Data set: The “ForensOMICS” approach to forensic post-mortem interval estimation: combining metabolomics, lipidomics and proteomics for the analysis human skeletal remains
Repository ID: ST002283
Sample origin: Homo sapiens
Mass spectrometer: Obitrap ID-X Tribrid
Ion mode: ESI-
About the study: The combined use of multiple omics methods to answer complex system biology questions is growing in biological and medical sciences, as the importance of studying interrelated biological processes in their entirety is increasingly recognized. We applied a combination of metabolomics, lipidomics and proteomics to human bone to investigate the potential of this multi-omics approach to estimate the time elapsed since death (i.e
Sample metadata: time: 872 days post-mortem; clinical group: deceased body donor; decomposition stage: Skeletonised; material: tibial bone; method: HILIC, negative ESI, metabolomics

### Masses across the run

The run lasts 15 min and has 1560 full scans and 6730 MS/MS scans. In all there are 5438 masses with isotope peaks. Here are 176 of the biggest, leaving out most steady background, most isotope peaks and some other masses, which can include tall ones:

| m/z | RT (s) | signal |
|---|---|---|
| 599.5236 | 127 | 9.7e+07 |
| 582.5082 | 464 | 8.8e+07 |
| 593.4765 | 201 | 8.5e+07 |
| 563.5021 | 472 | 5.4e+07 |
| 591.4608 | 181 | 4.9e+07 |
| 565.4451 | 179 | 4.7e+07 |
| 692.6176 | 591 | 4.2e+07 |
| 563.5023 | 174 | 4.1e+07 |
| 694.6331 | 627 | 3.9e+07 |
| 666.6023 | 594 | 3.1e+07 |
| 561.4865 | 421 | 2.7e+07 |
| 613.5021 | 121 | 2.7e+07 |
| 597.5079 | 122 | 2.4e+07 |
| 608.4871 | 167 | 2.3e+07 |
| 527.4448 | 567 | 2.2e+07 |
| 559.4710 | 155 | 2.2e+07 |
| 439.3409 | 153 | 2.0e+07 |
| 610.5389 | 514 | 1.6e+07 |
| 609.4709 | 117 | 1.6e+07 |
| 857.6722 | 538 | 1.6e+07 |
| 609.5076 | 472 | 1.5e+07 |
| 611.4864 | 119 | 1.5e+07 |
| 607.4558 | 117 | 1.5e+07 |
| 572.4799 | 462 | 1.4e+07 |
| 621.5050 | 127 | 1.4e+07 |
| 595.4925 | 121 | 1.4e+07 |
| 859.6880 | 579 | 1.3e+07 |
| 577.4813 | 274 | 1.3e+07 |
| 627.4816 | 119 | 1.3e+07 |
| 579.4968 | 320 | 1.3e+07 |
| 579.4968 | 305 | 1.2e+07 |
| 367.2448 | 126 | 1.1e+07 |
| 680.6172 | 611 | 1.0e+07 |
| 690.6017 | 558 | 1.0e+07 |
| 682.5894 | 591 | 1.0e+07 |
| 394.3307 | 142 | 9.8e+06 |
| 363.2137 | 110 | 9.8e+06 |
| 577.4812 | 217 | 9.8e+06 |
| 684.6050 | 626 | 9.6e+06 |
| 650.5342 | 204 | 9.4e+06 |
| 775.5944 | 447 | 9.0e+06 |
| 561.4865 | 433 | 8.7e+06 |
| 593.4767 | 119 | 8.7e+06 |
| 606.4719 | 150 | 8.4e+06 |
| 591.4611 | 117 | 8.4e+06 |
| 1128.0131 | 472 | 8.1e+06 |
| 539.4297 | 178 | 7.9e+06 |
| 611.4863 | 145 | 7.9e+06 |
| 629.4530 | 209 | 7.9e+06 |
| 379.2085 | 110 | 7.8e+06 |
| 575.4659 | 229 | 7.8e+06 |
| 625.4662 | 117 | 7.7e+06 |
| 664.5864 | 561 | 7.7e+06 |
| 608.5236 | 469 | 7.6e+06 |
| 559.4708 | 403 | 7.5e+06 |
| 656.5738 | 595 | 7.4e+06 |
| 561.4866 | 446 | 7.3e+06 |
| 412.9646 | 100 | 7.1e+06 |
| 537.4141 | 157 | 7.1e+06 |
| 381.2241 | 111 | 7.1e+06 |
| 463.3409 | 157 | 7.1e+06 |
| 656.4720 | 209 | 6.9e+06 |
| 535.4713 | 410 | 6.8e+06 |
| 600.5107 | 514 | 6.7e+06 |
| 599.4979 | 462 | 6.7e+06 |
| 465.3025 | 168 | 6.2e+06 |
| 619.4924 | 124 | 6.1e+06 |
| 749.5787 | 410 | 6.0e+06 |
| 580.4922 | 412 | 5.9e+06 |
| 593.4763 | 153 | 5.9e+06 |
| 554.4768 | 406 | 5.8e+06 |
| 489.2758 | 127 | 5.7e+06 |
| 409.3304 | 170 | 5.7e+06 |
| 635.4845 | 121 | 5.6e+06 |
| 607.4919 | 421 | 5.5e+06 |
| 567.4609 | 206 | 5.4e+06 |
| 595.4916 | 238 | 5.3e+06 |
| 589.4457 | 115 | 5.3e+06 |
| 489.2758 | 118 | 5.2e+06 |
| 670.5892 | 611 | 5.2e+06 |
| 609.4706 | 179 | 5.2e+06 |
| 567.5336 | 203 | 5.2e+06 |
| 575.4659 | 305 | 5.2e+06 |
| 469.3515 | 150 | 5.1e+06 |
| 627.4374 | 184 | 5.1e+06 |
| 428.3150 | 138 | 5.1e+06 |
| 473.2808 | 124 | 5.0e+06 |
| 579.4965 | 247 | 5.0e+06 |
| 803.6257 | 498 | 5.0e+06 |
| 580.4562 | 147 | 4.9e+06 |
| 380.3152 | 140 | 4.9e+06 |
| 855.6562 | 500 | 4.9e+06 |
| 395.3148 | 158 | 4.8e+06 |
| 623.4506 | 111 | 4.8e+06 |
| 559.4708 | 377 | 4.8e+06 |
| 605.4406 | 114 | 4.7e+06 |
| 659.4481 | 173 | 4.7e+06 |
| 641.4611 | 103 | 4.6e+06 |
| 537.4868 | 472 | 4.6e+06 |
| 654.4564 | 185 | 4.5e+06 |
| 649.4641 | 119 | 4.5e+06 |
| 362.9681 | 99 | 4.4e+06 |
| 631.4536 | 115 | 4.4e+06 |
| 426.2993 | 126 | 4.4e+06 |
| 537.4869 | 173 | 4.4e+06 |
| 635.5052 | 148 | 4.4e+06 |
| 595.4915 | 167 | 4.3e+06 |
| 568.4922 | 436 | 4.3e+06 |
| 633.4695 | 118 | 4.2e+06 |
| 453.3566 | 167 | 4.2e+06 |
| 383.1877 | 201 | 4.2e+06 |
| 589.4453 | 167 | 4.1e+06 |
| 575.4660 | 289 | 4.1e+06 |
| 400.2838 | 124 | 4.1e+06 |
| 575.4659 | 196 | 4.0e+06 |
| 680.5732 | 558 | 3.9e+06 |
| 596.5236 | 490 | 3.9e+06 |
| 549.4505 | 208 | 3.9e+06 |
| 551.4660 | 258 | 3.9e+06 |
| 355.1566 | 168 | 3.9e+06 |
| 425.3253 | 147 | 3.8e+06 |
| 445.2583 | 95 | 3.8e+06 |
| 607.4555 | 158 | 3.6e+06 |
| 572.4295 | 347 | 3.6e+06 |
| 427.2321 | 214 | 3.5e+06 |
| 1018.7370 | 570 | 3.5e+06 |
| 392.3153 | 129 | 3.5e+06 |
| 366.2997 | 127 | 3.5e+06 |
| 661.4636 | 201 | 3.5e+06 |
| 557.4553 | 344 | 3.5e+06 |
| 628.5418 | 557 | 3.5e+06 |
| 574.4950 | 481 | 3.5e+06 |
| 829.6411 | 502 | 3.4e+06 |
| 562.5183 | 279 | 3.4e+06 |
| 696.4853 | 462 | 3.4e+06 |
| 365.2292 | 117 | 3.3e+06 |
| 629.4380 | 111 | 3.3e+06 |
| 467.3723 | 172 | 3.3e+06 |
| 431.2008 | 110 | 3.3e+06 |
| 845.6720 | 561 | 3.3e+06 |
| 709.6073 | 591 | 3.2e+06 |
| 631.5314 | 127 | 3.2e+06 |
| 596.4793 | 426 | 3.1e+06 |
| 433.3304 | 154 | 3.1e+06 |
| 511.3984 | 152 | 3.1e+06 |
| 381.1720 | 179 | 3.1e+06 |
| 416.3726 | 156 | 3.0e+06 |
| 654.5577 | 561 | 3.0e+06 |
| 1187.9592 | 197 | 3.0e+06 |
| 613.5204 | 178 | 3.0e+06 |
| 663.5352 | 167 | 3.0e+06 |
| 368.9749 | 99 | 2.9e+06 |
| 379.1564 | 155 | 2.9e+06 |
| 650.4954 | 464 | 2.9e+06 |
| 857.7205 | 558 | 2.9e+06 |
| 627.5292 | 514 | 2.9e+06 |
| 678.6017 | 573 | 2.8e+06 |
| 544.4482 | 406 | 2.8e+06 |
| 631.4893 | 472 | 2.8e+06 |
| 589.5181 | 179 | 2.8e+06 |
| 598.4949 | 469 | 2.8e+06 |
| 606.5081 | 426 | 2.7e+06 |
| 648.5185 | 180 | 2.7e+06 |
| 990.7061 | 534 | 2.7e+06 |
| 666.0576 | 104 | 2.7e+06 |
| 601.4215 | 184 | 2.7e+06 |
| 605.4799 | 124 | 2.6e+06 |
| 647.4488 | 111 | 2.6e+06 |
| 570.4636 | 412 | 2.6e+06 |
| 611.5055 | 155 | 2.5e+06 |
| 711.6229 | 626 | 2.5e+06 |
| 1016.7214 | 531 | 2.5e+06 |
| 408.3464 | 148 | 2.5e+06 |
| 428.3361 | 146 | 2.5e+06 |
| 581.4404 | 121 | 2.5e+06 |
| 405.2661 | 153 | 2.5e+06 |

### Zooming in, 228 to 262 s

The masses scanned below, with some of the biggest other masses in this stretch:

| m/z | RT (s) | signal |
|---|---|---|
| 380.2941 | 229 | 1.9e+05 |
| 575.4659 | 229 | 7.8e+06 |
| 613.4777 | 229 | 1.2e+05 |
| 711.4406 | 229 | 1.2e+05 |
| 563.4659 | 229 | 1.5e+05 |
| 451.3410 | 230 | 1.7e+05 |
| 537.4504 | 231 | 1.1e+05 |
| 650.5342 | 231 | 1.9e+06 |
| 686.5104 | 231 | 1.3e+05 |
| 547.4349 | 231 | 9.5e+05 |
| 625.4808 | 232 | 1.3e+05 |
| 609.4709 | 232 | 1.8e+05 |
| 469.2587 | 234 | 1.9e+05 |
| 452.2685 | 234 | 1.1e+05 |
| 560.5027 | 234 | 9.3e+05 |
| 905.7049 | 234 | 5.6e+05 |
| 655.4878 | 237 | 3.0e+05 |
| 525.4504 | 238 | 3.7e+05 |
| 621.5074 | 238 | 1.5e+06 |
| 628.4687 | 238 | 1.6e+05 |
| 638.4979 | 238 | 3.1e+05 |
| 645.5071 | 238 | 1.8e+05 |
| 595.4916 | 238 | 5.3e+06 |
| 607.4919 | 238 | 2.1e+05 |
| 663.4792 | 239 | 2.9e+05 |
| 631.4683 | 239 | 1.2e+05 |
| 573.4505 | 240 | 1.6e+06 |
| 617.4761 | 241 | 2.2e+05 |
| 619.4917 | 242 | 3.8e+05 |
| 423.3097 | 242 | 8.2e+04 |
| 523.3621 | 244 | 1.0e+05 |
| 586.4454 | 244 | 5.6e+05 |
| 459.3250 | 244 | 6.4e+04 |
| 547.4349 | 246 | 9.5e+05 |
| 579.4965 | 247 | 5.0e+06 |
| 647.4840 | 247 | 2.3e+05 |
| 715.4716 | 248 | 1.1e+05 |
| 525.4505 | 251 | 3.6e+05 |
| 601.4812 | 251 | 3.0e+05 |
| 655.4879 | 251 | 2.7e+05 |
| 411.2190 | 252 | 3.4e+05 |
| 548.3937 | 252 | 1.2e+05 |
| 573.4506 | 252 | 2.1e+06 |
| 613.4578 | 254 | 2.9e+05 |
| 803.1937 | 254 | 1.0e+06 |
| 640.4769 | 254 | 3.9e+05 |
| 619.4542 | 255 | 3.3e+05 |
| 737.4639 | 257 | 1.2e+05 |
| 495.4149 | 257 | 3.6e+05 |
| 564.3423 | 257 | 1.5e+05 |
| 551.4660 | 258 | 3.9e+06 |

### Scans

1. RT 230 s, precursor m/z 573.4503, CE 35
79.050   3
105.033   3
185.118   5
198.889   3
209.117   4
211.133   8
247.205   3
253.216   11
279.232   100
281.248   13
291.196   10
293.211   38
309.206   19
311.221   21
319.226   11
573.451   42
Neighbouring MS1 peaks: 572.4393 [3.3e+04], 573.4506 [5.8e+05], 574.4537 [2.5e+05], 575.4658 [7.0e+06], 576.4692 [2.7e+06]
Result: The ion is C36H61O5-. Confidence 1.00.
Peaks: 185.118 = C10H17O3- | 209.117 = C12H17O3- | 211.133 = C12H19O3- | 253.216 = C16H29O2- | 279.232 = C18H31O2- | 281.248 = C18H33O2- | 291.196 = C18H27O3- | 293.211 = C18H29O3- | 309.206 = C18H29O4- | 311.221 = C18H31O4- | 319.226 = C20H31O3- | 573.451 = C36H61O5- precursor

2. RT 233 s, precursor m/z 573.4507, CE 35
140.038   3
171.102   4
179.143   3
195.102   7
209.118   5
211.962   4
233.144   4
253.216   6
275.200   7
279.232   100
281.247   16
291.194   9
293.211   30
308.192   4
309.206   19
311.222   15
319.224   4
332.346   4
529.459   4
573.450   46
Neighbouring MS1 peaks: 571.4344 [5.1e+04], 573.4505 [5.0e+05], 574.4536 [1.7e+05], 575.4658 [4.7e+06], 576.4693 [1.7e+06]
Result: The ion is C36H61O5-. Confidence 1.00.
Peaks: 171.102 = C9H15O3- | 195.102 = C11H15O3- | 209.118 = C12H17O3- | 253.216 = C16H29O2- | 275.200 = C18H27O2- | 279.232 = C18H31O2- | 281.247 = C18H33O2- | 291.194 = C18H27O3- | 293.211 = C18H29O3- | 309.206 = C18H29O4- | 311.222 = C18H31O4- | 319.224 = C20H31O3- | 529.459 = C35H61O3- | 573.450 = C36H61O5- precursor

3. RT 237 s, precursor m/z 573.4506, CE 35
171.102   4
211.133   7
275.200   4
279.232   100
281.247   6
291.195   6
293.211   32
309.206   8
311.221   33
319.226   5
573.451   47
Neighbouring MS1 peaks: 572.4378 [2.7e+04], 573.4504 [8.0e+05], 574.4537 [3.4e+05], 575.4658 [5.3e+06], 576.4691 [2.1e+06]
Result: The ion is C36H61O5-. Confidence 1.00.
Peaks: 211.133 = C12H19O3- | 275.200 = C18H27O2- | 279.232 = C18H31O2- | 281.247 = C18H33O2- | 291.195 = C18H27O3- | 293.211 = C18H29O3- | 309.206 = C18H29O4- | 311.221 = C18H31O4- | 319.226 = C20H31O3- | 573.451 = C36H61O5- precursor

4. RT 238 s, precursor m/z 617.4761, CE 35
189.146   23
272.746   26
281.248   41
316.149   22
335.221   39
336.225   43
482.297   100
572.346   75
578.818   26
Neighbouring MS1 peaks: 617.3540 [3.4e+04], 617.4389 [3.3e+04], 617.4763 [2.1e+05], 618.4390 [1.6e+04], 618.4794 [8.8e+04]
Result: The ion is C36H66NaO6-. Another ion of the same compound would help confirm this. Much of the strong signal is not assigned to this ion.

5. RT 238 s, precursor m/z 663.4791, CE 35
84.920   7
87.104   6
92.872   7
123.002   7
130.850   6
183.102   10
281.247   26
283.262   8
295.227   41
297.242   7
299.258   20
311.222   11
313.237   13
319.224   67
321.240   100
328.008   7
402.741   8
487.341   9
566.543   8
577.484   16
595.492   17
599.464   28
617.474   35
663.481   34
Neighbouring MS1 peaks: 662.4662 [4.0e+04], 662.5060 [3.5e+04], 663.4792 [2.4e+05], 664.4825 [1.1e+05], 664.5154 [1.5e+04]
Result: Ion formula probably C37H68NaO8-. Another ion of the same compound would help confirm this. Confidence 0.60.
Peaks: 183.102 = C10H15O3- | 283.262 = C18H35O2- | 299.258 = C18H35O3- | 487.341 = C28H48NaO5- | 599.464 = C36H64NaO5- | 617.474 = C36H66NaO6- | 663.481 = C37H68NaO8- precursor

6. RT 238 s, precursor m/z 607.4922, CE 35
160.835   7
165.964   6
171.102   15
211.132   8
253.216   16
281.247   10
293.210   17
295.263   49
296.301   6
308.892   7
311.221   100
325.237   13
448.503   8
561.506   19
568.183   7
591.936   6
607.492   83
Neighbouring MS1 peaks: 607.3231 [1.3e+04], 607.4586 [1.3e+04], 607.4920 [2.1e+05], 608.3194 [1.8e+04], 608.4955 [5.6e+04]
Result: Ion formula probably C37H67O6-. Confidence 0.54.
Peaks: 171.102 = C9H15O3- | 211.132 = C12H19O3- | 253.216 = C16H29O2- | 281.247 = C18H33O2- | 293.210 = C18H29O3- | 295.263 = C19H35O2- | 311.221 = C18H31O4- | 325.237 = C19H33O4- | 607.492 = C37H67O6- precursor

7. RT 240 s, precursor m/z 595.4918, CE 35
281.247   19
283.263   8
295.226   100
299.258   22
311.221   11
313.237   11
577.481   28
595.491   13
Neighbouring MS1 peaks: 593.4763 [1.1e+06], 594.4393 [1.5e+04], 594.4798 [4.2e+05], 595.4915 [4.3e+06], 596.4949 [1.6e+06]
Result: The ion is C36H67O6-. Confidence 0.97.
Peaks: 281.247 = C18H33O2- | 283.263 = C18H35O2- | 295.226 = C18H31O3- | 299.258 = C18H35O3- | 311.221 = C18H31O4- | 313.237 = C18H33O4- | 577.481 = C36H65O5- | 595.491 = C36H67O6- precursor

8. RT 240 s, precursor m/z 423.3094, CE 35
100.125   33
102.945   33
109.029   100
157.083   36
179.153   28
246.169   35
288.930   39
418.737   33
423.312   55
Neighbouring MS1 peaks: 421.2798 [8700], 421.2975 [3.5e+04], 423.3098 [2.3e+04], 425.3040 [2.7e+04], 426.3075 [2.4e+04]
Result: Ion formula probably C25H43O5-. This scan alone may not settle the call. Much of the strong signal is not assigned to this ion.

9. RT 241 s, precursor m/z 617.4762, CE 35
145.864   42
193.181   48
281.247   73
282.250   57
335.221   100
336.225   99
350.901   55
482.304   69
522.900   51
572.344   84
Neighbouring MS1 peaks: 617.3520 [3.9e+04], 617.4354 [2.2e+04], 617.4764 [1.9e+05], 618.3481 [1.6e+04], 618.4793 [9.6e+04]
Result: The ion is C36H66NaO6-. Another ion of the same compound would help confirm this. Much of the strong signal is not assigned to this ion.

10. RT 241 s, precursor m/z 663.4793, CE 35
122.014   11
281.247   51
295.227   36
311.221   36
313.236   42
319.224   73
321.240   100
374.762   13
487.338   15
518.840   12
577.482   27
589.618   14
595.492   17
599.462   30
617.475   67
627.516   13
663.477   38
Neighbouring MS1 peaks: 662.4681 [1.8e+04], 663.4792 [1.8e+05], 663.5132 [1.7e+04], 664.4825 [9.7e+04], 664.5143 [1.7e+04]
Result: Appears at about the same time as scan 7, and the two masses fit one molecule, C36H68O6, as [M-H]- there and [M-H+HCOONa]- here. From this scan alone: Tentative formulas, best first: C39H67O8-, score 0.43. Losses from the precursor: CH2O2 to 617.475, CH2O2 + H2O to 599.462.

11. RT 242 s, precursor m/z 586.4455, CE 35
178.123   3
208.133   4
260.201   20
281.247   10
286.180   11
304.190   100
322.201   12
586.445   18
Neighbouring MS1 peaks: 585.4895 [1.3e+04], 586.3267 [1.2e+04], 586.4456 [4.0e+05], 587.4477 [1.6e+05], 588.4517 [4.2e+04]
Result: Ion C36H60NO5-, likely [M-H]- of C36H61NO5; structure open. Confidence 0.86.
Peaks: 260.201 = C17H26NO- | 281.247 = C18H33O2- | 286.180 = C18H24NO2- | 304.190 = C18H26NO3- | 322.201 = C18H28NO4- | 586.445 = C36H60NO5- precursor

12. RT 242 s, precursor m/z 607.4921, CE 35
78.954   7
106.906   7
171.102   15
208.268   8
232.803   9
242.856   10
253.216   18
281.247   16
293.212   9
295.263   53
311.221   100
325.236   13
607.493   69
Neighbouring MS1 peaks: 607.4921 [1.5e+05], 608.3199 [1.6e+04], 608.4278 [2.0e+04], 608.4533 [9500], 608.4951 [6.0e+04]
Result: Ion formula probably C37H67O6-. Confidence 0.54.
Peaks: 171.102 = C9H15O3- | 253.216 = C16H29O2- | 281.247 = C18H33O2- | 293.212 = C18H29O3- | 295.263 = C19H35O2- | 311.221 = C18H31O4- | 325.236 = C19H33O4- | 607.493 = C37H67O6- precursor

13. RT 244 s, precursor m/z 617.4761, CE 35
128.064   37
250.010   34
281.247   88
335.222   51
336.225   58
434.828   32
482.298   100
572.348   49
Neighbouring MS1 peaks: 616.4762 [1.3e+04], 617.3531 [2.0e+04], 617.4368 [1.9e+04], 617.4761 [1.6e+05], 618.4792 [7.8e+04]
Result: Ion C36H66NaO6-, likely [M+Na-2H]- of C36H68O6; structure open. Another ion of the same compound would help confirm this. Confidence 0.71.

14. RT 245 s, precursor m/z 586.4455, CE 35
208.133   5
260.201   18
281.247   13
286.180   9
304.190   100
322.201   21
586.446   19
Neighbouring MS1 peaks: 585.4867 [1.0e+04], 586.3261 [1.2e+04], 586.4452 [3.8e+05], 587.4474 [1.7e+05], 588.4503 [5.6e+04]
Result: Ion C36H60NO5-, likely [M-H]- of C36H61NO5; structure open. Confidence 0.87.
Peaks: 208.133 = C12H18NO2- | 260.201 = C17H26NO- | 281.247 = C18H33O2- | 286.180 = C18H24NO2- | 304.190 = C18H26NO3- | 322.201 = C18H28NO4- | 586.446 = C36H60NO5- precursor

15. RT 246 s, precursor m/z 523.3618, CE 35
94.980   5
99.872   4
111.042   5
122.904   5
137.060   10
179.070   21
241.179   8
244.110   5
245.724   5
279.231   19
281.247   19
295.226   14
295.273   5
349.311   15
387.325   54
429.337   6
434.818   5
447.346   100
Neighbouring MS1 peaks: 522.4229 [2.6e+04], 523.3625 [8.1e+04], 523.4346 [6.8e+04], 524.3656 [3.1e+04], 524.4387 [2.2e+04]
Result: Unknown.

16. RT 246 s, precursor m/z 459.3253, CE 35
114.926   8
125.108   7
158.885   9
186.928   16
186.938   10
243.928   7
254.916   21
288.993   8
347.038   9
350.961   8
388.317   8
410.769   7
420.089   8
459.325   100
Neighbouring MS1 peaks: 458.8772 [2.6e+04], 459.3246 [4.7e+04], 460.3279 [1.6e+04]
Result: Ion formula probably C32H43O2-. Another ion of the same compound would help confirm this.

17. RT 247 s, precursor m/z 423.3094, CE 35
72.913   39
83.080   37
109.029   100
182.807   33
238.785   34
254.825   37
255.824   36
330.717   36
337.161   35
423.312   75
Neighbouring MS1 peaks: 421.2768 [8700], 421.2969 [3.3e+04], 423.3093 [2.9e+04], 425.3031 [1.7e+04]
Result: Ion formula probably C25H43O5-. This scan alone may not settle the call. Much of the strong signal is not assigned to this ion.

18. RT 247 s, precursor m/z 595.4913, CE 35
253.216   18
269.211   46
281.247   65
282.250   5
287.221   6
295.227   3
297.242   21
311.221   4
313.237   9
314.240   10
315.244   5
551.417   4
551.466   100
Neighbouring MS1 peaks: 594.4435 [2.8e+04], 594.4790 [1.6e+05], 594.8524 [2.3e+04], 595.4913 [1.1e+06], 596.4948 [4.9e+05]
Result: Ion formula probably C36H67O6-. This scan alone may not settle the call. Confidence 0.80.
Peaks: 253.216 = C16H29O2- | 269.211 = C16H29O3- | 281.247 = C18H33O2- | 287.221 = C16H31O4- | 297.242 = C18H33O3- | 313.237 = C18H33O4- | 551.466 = C34H63O5-

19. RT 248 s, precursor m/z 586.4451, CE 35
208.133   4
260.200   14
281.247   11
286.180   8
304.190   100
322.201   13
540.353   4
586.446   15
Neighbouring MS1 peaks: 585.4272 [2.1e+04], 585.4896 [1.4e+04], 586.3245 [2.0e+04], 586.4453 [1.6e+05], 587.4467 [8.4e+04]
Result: Ion C36H60NO5-, likely [M-H]- of C36H61NO5; structure open. Confidence 0.87.
Peaks: 260.200 = C17H26NO- | 281.247 = C18H33O2- | 286.180 = C18H24NO2- | 304.190 = C18H26NO3- | 322.201 = C18H28NO4- | 586.446 = C36H60NO5- precursor

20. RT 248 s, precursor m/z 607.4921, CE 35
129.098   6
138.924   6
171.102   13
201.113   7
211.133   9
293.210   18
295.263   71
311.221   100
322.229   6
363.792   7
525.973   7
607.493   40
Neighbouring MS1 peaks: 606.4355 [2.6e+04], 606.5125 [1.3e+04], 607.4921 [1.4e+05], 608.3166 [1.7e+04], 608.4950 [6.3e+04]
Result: Ion formula probably C37H67O6-. Confidence 0.54.
Peaks: 171.102 = C9H15O3- | 201.113 = C10H17O4- | 211.133 = C12H19O3- | 293.210 = C18H29O3- | 295.263 = C19H35O2- | 311.221 = C18H31O4- | 607.493 = C37H67O6- precursor

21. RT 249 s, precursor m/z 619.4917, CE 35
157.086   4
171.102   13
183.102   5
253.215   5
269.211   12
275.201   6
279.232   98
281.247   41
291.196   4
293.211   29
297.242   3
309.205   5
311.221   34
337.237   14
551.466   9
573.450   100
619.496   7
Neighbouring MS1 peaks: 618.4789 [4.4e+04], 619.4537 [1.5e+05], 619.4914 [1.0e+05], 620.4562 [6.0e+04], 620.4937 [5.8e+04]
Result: Ion formula probably C38H67O6-. Confidence 0.69. The spectrum may be mixed.
Peaks: 171.102 = C9H15O3- | 183.102 = C10H15O3- | 253.215 = C16H29O2- | 269.211 = C16H29O3- | 275.201 = C18H27O2- | 279.232 = C18H31O2- | 281.247 = C18H33O2- | 293.211 = C18H29O3- | 309.205 = C18H29O4- | 311.221 = C18H31O4- | 337.237 = C20H33O4- | 551.466 = C34H63O5- | 573.450 = C36H61O5- | 619.496 = C38H67O6- precursor

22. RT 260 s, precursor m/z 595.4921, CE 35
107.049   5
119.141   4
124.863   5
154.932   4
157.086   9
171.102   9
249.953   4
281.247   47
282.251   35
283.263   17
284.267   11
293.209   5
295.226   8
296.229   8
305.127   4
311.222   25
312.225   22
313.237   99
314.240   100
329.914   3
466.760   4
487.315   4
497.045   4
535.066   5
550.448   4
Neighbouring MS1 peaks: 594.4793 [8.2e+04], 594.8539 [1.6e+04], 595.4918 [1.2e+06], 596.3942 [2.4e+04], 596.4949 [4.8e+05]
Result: Ion formula probably C36H67O6-. Confidence 0.87.
Peaks: 107.049 = C7H7O- | 157.086 = C8H13O3- | 171.102 = C9H15O3- | 281.247 = C18H33O2- | 283.263 = C18H35O2- | 293.209 = C18H29O3- | 295.226 = C18H31O3- | 311.222 = C18H31O4- | 313.237 = C18H33O4-

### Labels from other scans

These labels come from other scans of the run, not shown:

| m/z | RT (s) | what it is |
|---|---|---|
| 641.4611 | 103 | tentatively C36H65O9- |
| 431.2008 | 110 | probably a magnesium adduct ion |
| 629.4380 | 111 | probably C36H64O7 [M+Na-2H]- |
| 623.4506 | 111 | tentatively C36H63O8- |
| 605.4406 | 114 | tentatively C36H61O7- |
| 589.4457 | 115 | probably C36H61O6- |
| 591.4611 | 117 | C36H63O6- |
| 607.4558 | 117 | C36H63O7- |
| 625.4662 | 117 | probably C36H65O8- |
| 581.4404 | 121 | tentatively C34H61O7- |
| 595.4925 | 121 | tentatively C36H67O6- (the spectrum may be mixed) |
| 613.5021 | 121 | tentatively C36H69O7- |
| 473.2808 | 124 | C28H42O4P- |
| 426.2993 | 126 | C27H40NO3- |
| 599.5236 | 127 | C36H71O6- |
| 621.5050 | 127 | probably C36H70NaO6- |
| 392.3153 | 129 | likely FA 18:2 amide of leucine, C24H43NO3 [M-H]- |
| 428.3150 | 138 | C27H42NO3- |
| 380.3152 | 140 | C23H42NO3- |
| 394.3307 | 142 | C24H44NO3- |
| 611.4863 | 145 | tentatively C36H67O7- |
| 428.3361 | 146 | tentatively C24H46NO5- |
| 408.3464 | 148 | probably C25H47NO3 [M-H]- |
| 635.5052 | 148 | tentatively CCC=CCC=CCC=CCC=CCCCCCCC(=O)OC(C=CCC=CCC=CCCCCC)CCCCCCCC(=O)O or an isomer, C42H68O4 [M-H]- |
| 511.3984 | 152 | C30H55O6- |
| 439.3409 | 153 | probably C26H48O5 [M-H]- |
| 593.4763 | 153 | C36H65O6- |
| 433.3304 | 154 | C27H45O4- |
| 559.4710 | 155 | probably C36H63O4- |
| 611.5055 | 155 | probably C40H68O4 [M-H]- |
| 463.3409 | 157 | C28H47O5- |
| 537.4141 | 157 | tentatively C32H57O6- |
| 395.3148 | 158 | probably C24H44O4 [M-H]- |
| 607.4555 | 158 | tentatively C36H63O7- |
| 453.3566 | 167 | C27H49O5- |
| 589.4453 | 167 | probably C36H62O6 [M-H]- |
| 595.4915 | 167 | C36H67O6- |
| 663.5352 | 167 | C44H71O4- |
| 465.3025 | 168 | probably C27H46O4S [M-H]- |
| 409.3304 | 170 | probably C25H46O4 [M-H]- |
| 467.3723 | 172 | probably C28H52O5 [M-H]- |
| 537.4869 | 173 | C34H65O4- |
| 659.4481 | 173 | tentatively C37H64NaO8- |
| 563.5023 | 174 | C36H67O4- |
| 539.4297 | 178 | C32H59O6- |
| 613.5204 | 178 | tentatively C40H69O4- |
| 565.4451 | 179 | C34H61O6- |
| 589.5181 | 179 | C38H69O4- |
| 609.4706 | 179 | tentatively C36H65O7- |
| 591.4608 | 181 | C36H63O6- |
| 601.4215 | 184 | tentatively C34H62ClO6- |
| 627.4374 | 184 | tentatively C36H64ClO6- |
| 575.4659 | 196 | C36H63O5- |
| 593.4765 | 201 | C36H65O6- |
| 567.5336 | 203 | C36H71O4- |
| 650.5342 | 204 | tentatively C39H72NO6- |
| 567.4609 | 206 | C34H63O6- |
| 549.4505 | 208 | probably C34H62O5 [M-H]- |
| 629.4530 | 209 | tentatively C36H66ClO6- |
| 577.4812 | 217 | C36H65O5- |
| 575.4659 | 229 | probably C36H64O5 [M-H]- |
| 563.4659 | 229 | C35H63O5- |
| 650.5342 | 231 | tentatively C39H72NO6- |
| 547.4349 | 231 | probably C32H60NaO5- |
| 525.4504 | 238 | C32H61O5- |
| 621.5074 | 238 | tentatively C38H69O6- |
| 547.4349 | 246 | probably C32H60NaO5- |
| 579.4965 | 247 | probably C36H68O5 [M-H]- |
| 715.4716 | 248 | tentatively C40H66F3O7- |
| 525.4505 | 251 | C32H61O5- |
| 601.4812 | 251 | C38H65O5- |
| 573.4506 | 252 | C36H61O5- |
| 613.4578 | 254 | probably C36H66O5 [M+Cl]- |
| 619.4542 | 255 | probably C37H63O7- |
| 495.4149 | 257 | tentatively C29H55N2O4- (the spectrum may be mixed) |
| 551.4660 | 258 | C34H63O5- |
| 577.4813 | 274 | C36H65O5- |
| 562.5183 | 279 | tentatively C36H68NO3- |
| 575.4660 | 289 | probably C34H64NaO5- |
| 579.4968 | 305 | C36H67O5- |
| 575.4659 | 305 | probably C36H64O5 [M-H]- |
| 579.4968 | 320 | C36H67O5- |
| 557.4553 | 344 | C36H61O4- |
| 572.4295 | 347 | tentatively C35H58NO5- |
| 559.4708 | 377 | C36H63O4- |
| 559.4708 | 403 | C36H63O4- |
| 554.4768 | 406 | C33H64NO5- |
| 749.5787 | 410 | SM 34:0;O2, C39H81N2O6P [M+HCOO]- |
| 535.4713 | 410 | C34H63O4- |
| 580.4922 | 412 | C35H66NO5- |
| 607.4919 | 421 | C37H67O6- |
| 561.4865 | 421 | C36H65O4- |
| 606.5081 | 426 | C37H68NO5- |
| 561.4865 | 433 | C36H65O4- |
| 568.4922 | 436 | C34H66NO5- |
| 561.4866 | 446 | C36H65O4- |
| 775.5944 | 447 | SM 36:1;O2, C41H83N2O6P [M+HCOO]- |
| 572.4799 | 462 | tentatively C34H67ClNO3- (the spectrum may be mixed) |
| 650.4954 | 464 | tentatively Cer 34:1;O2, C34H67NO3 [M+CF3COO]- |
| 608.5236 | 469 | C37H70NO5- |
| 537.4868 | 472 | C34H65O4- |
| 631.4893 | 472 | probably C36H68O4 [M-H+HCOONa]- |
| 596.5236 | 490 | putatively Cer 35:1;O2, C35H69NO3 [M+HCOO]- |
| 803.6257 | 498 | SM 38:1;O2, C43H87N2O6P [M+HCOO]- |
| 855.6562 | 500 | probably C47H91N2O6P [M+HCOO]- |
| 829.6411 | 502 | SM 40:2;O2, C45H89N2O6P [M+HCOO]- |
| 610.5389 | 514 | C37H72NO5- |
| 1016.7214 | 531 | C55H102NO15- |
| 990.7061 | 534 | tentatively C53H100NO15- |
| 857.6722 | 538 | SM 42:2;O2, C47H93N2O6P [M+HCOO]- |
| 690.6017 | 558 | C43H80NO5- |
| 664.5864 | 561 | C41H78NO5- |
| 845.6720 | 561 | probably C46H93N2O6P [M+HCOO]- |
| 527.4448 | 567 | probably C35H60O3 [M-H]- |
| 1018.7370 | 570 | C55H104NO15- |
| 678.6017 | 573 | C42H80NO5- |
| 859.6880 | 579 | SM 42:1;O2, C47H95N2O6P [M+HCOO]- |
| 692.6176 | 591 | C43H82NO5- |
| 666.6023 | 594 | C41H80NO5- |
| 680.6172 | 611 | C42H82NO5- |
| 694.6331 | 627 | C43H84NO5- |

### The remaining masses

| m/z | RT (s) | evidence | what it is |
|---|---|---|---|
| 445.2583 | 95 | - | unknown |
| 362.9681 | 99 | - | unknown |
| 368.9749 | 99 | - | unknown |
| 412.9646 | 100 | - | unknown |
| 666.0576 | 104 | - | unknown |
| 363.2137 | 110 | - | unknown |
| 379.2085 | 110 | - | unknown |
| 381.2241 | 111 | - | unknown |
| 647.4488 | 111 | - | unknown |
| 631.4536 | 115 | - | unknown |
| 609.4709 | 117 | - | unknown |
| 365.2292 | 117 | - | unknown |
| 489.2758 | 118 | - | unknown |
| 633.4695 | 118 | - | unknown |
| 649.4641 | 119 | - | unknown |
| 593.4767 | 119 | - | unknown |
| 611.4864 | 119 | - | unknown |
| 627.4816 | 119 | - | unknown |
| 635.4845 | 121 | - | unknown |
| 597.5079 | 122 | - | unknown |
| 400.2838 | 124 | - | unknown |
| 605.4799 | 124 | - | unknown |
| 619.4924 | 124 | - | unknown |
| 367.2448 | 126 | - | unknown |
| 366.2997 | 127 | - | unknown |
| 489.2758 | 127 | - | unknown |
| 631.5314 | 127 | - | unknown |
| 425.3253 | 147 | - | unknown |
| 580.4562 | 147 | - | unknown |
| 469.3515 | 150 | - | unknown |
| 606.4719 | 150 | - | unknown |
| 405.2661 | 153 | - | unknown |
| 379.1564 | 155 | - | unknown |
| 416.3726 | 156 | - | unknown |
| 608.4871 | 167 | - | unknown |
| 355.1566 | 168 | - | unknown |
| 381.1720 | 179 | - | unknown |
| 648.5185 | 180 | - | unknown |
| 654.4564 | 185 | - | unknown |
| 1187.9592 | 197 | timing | probably [2M-H]- of the molecule that gives 593.4765 (C36H66O6) |
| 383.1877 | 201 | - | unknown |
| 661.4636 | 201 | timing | probably [M-H+HCOONa]- of the molecule that gives 593.4765 (C36H66O6) |
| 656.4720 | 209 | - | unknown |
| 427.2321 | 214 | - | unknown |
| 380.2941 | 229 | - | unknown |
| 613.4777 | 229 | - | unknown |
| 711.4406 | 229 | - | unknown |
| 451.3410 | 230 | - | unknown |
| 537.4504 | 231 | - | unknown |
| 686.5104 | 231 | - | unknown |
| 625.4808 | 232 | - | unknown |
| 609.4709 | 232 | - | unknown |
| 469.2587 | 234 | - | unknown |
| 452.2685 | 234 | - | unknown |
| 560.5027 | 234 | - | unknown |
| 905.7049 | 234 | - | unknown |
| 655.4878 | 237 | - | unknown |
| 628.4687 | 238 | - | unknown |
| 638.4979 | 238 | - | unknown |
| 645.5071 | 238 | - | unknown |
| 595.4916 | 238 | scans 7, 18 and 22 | C36H67O6-, which with 631.4683 and 663.4792 fits [M-H]- of C36H68O6 |
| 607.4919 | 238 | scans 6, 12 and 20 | tentatively C37H67O6- |
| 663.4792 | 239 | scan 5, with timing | probably [M-H+HCOONa]- of the molecule that gives 595.4916 (C36H68O6) |
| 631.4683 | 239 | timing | probably [M+Cl]- of the molecule that gives 595.4916 (C36H68O6) |
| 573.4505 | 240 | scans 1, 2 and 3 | C36H61O5- |
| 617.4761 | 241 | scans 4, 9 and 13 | probably C36H68O6 [M+Na-2H]- |
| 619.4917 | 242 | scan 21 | tentatively C38H67O6- (the spectrum may be mixed) |
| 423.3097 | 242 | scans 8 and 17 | tentatively C25H43O5- (the spectrum may be mixed) |
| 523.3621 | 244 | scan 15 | unknown |
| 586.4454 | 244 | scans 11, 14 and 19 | probably C36H61NO5 [M-H]- |
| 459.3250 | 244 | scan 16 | tentatively C32H43O2- |
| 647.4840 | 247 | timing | probably [M-H+HCOONa]- of the molecule that gives 579.4965 (C36H68O5) |
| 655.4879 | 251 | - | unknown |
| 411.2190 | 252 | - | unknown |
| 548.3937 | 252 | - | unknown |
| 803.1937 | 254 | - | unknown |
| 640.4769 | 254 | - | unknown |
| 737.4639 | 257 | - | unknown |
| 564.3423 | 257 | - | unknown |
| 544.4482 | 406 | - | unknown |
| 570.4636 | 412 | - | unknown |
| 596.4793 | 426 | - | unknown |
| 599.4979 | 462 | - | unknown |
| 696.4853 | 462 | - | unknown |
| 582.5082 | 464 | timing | probably [M+HCOO]- of the molecule that gives 650.4954 (tentatively Cer 34:1;O2) |
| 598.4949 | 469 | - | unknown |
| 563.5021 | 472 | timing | probably [M-H]- of the molecule that gives 631.4893 (C36H68O4) |
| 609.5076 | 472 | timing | probably [M+HCOO]- of the molecule that gives 631.4893 (C36H68O4) |
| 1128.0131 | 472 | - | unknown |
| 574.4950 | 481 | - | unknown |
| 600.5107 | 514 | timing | probably [M+Cl]- of the molecule that gives 610.5389 (C36H71NO3) |
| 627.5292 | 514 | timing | probably [M+NO3]- of the molecule that gives 610.5389 (C36H71NO3) |
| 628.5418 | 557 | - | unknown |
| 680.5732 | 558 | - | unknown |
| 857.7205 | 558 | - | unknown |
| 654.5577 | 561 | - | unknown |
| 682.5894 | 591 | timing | probably [M+Cl]- of the molecule that gives 692.6176 (C42H81NO3) |
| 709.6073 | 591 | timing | probably [M+NO3]- of the molecule that gives 692.6176 (C42H81NO3) |
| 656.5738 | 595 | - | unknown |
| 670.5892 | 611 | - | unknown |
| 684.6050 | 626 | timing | probably [M+Cl]- of the molecule that gives 694.6331 (C42H83NO3) |
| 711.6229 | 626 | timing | probably [M+NO3]- of the molecule that gives 694.6331 (C42H83NO3) |

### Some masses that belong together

- At 201 s, 3 masses probably come from one molecule, C36H66O6: 593.4765 [M-H]-, 661.4636 [M-H+HCOONa]- and 1187.9592 [2M-H]-.
- At 238 s, 3 masses probably come from one molecule, C36H68O6: 595.4916 [M-H]-, 631.4683 [M+Cl]- and 663.4792 [M-H+HCOONa]-.
- At 247 s, 2 masses probably come from one molecule, C36H68O5: 579.4965 [M-H]- and 647.4840 [M-H+HCOONa]-.
- At 464 s, 2 masses probably come from one molecule, tentatively Cer 34:1;O2 (C34H67NO3): 650.4954 [M+CF3COO]- and 582.5082 [M+HCOO]-.
- At 472 s, 3 masses probably come from one molecule, C36H68O4: 631.4893 [M-H+HCOONa]-, 563.5021 [M-H]- and 609.5076 [M+HCOO]-.
- At 514 s, 3 masses probably come from one molecule, C36H71NO3: 610.5389 [M+HCOO]-, 600.5107 [M+Cl]- and 627.5292 [M+NO3]-.
- At 591 s, 3 masses probably come from one molecule, C42H81NO3: 692.6176 [M+HCOO]-, 682.5894 [M+Cl]- and 709.6073 [M+NO3]-.
- At 627 s, 3 masses probably come from one molecule, C42H83NO3: 694.6331 [M+HCOO]-, 684.6050 [M+Cl]- and 711.6229 [M+NO3]-.